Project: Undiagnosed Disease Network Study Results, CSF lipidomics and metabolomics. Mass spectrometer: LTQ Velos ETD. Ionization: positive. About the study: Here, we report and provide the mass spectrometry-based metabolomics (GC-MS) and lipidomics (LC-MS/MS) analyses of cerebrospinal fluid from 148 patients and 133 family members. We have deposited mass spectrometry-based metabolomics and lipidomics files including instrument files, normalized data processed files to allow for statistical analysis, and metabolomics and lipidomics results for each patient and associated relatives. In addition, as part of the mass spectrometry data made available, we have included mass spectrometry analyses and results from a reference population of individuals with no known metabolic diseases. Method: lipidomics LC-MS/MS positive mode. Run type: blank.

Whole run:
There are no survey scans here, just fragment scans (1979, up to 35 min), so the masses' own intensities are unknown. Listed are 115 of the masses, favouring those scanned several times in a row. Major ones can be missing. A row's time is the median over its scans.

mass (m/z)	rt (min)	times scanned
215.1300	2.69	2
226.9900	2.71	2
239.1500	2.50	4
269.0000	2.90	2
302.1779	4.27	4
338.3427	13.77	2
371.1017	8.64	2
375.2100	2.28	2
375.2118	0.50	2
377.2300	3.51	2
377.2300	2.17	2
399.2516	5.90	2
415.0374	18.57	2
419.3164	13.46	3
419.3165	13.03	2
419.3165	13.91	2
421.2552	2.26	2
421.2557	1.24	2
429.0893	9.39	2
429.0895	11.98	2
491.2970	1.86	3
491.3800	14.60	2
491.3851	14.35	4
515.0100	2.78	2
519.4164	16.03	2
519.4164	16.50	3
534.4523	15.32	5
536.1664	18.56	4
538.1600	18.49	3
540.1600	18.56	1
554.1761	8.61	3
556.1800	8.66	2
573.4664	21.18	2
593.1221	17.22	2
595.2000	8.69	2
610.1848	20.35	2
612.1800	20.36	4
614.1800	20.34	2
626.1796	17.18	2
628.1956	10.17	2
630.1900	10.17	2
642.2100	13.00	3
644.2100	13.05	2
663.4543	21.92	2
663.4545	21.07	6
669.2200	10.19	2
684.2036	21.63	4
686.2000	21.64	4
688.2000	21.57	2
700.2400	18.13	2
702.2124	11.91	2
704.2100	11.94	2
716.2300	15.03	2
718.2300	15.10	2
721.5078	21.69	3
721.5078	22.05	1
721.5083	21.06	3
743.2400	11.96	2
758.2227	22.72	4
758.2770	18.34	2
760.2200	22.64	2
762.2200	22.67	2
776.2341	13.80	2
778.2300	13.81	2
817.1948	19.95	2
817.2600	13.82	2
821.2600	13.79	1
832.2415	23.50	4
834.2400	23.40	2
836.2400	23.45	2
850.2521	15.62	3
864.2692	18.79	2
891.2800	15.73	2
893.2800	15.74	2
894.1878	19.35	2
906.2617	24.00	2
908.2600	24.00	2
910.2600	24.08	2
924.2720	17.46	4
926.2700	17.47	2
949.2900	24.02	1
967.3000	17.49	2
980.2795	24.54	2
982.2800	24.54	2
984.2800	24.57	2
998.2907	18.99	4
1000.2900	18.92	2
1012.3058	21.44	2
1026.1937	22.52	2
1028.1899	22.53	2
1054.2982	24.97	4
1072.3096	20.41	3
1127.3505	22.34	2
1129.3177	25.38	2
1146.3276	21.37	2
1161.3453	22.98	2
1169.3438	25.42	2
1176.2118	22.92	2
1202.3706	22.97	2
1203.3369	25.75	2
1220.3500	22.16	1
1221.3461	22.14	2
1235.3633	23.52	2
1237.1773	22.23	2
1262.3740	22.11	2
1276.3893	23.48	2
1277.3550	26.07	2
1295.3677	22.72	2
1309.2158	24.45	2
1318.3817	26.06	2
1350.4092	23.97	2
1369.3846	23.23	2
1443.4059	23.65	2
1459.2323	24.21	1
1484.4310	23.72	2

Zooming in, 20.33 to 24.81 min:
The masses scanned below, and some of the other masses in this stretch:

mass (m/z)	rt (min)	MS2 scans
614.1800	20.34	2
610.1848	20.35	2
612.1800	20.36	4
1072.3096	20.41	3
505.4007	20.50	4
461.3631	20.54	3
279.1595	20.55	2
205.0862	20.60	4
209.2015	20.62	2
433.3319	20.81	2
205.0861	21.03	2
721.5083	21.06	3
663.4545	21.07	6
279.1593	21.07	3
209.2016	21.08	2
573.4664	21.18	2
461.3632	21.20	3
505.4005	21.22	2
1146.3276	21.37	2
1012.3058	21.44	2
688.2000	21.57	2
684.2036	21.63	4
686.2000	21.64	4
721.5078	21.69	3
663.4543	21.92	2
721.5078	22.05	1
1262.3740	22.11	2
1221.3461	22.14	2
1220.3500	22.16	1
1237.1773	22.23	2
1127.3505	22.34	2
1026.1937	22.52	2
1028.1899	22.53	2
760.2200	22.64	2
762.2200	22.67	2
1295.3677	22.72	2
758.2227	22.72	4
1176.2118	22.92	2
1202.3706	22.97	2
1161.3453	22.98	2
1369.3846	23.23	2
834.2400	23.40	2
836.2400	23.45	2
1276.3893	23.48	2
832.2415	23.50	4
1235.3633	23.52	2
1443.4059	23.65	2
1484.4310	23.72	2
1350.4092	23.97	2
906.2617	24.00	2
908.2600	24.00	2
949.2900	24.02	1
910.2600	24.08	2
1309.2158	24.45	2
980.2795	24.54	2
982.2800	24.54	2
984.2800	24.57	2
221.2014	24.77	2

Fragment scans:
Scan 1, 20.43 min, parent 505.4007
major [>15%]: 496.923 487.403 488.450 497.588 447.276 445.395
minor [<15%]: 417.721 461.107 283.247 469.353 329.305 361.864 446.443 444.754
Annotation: Ion formula probably C30H53N2O4+. A better scan would help confirm this.

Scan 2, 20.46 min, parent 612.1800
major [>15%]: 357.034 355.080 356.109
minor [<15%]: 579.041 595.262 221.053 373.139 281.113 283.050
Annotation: Reads as siloxane background ion. A better scan would help confirm this. (p = 0.93)

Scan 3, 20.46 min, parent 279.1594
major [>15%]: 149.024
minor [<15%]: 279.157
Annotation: Likely formula C16H22O4 ([M+H]+, ion C16H23O4+). (p = 0.77). Class: Benzene and substituted derivatives.
Candidates for C16H22O4 [M+H]+, with the chance of each: 0.26 Diisobutyl phthalate, CC(C)COC(=O)c1ccccc1C(=O)OCC(C)C | 0.06 Dibutyl phthalate, CCCCOC(=O)c1ccccc1C(=O)OCCCC | 0.06 Octyl hydrogen phthalate, CCCCCCCCOC(=O)c1ccccc1C(=O)O | 0.62 something else
Fragment ions: 149.024 C8H5O3+ (C8H18O lost) | 279.157 C16H23O4+ precursor

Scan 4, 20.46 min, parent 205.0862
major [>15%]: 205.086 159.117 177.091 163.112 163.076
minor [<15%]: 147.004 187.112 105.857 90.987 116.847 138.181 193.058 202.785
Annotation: Ion formula C12H13O3+; adduct and structure open. A better scan would help confirm this.

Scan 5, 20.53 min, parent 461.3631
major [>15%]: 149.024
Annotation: Likely formula C29H48O4 ([M+H]+, ion C29H49O4+). (p = 0.98). Class: Benzene and substituted derivatives.
Candidates for C29H48O4 [M+H]+, with the chance of each: 0.23 1-O-decyl 2-O-undecyl benzene-1,2-dicarboxylate, CCCCCCCCCCCOC(=O)c1ccccc1C(=O)OCCCCCCCCCC | 0.11 2-henicosoxycarbonylbenzoic acid, CCCCCCCCCCCCCCCCCCCCCOC(=O)c1ccccc1C(=O)O | 0.66 something else
Fragment ions: 149.024 C8H5O3+

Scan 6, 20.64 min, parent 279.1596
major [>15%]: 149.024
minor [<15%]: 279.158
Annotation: Likely formula C16H22O4 ([M+H]+, ion C16H23O4+). (p = 0.77). Class: Benzene and substituted derivatives.
Candidates for C16H22O4 [M+H]+, with the chance of each: 0.25 Octyl hydrogen phthalate, CCCCCCCCOC(=O)c1ccccc1C(=O)O | 0.05 Diisobutyl phthalate, CC(C)COC(=O)c1ccccc1C(=O)OCC(C)C | 0.05 Dibutyl phthalate, CCCCOC(=O)c1ccccc1C(=O)OCCCC | 0.65 something else
Fragment ions: 149.024 C8H5O3+ (C8H18O lost) | 279.158 C16H23O4+ precursor

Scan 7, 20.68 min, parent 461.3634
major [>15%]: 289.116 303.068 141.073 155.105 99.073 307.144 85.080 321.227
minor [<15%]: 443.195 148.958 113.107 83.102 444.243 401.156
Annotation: Ion formula C29H49O4+; adduct and structure open. A better scan would help confirm this. Much of the strong signal is not assigned to this ion.

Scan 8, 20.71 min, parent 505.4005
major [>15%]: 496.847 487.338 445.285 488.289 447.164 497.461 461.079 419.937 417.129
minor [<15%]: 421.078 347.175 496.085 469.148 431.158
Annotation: Ion formula probably C30H53N2O4+. A better scan would help confirm this.

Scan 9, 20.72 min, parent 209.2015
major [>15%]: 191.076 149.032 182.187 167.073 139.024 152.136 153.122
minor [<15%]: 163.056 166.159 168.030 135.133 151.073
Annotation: Ion formula C13H25N2+; adduct and structure open. A better scan would help confirm this.

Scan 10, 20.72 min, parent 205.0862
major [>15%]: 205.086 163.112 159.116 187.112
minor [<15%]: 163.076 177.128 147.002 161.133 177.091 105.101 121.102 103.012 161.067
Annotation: Ion formula probably C12H13O3+. A better scan would help confirm this.

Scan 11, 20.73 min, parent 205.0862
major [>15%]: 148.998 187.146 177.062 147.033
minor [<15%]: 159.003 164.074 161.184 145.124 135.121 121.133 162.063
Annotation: Ion formula C12H13O3+; adduct and structure open. A better scan would help confirm this. Much of the strong signal is not assigned to this ion.

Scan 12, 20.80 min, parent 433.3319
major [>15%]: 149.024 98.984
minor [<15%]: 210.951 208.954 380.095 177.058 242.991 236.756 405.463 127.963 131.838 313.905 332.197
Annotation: Ion formula probably C27H45O4+. (p = 0.58).
Candidates for C27H44O4 [M+H]+, with the chance of each: 0.16 2-O-decyl 1-O-nonyl benzene-1,2-dicarboxylate, CCCCCCCCCCOC(=O)c1ccccc1C(=O)OCCCCCCCCC | 0.84 something else
Fragment ions: 149.024 C8H5O3+

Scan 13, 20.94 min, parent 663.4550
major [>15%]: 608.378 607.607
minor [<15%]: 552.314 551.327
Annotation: Ion formula C42H64O4P+; adduct and structure open. A better scan would help confirm this. Much of the strong signal is not assigned to this ion.

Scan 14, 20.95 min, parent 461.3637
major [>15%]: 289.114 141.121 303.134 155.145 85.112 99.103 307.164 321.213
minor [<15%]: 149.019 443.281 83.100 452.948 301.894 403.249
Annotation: Ion formula C29H49O4+; adduct and structure open. A better scan would help confirm this. Much of the strong signal is not assigned to this ion.

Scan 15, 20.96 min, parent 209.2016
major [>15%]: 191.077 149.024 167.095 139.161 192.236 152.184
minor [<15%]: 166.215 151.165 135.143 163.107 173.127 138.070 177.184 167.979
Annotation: Ion formula C13H25N2+; adduct and structure open. A better scan would help confirm this.

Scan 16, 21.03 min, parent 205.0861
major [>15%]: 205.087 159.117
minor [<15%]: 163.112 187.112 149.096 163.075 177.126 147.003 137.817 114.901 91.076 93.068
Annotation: Ion formula probably C12H13O3+. A better scan would help confirm this.

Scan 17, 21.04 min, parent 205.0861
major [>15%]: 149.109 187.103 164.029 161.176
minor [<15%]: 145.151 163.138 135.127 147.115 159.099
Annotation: Ion formula probably C12H13O3+. A better scan would help confirm this. Much of the strong signal is not assigned to this ion.

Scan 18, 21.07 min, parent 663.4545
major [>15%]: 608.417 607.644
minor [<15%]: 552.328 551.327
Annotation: Likely Tris(2,4-di-tert-butylphenyl)phosphate, CC(C)(C)c1ccc(OP(=O)(Oc2ccc(C(C)(C)C)cc2C(C)(C)C)Oc2ccc(C(C)(C)C)cc2C(C)(C)C)c(C(C)(C)C)c1 (C42H63O4P, [M+H]+). (p = 0.78). Class: Organic phosphoric acids and derivatives. A better scan would help confirm this.
Candidates for C42H63O4P [M+H]+, with the chance of each: 0.78 Tris(2,4-di-tert-butylphenyl)phosphate, CC(C)(C)c1ccc(OP(=O)(Oc2ccc(C(C)(C)C)cc2C(C)(C)C)Oc2ccc(C(C)(C)C)cc2C(C)(C)C)c(C(C)(C)C)c1 | 0.22 something else

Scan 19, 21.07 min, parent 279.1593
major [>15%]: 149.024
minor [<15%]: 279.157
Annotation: Likely formula C16H22O4 ([M+H]+, ion C16H23O4+). (p = 0.77). Class: Benzene and substituted derivatives.
Candidates for C16H22O4 [M+H]+, with the chance of each: 0.26 Diisobutyl phthalate, CC(C)COC(=O)c1ccccc1C(=O)OCC(C)C | 0.05 Dibutyl phthalate, CCCCOC(=O)c1ccccc1C(=O)OCCCC | 0.05 Octyl hydrogen phthalate, CCCCCCCCOC(=O)c1ccccc1C(=O)O | 0.64 something else
Fragment ions: 149.024 C8H5O3+ (C8H18O lost) | 279.157 C16H23O4+ precursor

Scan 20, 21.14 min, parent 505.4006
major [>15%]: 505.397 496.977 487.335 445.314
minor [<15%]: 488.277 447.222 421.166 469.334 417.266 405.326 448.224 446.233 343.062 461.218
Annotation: Ion formula probably C30H53N2O4+. A better scan would help confirm this. Much of the strong signal is not assigned to this ion.

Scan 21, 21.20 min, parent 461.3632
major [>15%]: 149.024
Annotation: Likely formula C29H48O4 ([M+H]+, ion C29H49O4+). (p = 0.98). Class: Benzene and substituted derivatives.
Candidates for C29H48O4 [M+H]+, with the chance of each: 0.23 1-O-decyl 2-O-undecyl benzene-1,2-dicarboxylate, CCCCCCCCCCCOC(=O)c1ccccc1C(=O)OCCCCCCCCCC | 0.11 2-henicosoxycarbonylbenzoic acid, CCCCCCCCCCCCCCCCCCCCCOC(=O)c1ccccc1C(=O)O | 0.66 something else
Fragment ions: 149.024 C8H5O3+

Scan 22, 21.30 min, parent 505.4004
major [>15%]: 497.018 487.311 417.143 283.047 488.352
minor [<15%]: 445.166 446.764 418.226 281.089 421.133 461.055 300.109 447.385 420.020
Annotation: Ion formula probably C30H53N2O4+. A better scan would help confirm this.

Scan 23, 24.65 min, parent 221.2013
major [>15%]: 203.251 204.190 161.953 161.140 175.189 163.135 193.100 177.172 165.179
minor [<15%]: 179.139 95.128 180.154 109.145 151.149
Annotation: By mass alone: 151.149 C11H19+.

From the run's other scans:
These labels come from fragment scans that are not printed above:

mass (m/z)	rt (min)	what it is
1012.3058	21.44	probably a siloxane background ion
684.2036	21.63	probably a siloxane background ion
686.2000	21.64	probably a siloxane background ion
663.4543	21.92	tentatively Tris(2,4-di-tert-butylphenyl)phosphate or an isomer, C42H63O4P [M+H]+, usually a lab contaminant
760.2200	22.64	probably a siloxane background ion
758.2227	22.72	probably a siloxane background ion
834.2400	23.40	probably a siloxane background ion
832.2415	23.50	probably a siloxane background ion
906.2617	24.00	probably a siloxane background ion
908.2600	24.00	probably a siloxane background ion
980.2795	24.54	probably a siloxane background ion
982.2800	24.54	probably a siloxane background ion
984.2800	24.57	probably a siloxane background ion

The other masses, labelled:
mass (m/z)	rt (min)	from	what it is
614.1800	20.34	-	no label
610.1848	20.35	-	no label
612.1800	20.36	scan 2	probably a siloxane background ion
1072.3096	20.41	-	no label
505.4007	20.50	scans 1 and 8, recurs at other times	tentatively C30H53N2O4+ (perhaps background, or a peak's tail)
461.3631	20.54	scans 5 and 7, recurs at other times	probably C29H48O4 [M+H]+ (perhaps background, or a peak's tail)
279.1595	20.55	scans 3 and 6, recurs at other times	probably C16H22O4 [M+H]+ (perhaps background, or a peak's tail)
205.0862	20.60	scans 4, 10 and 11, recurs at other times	probably C12H13O3+ (perhaps background, or a peak's tail)
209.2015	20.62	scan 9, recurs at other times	probably C13H25N2+ (perhaps background, or a peak's tail)
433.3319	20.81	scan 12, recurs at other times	tentatively C27H45O4+ (perhaps background, or a peak's tail)
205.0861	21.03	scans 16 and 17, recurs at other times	tentatively C12H13O3+ (perhaps background, or a peak's tail)
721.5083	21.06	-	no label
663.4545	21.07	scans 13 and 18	likely Tris(2,4-di-tert-butylphenyl)phosphate, C42H63O4P [M+H]+, usually a lab contaminant
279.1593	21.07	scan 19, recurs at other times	probably C16H22O4 [M+H]+ (perhaps background, or a peak's tail)
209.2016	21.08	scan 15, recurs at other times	probably C13H25N2+ (perhaps background, or a peak's tail)
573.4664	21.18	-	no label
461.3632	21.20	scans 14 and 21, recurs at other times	probably C29H48O4 [M+H]+ (perhaps background, or a peak's tail)
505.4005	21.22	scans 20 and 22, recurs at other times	tentatively C30H53N2O4+ (the spectrum may be mixed) (perhaps background, or a peak's tail)
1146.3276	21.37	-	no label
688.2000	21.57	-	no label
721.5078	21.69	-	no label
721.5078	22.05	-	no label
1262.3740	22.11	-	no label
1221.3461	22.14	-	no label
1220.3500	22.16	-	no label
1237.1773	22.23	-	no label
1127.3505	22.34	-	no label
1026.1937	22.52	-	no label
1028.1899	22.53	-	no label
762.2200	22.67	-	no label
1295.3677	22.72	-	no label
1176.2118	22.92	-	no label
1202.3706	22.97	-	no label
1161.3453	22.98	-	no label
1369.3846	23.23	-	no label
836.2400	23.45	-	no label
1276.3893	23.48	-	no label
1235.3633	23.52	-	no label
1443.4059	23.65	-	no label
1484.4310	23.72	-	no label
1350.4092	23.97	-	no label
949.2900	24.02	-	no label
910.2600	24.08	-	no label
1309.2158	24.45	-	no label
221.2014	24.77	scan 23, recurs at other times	no label (perhaps background, or a peak's tail)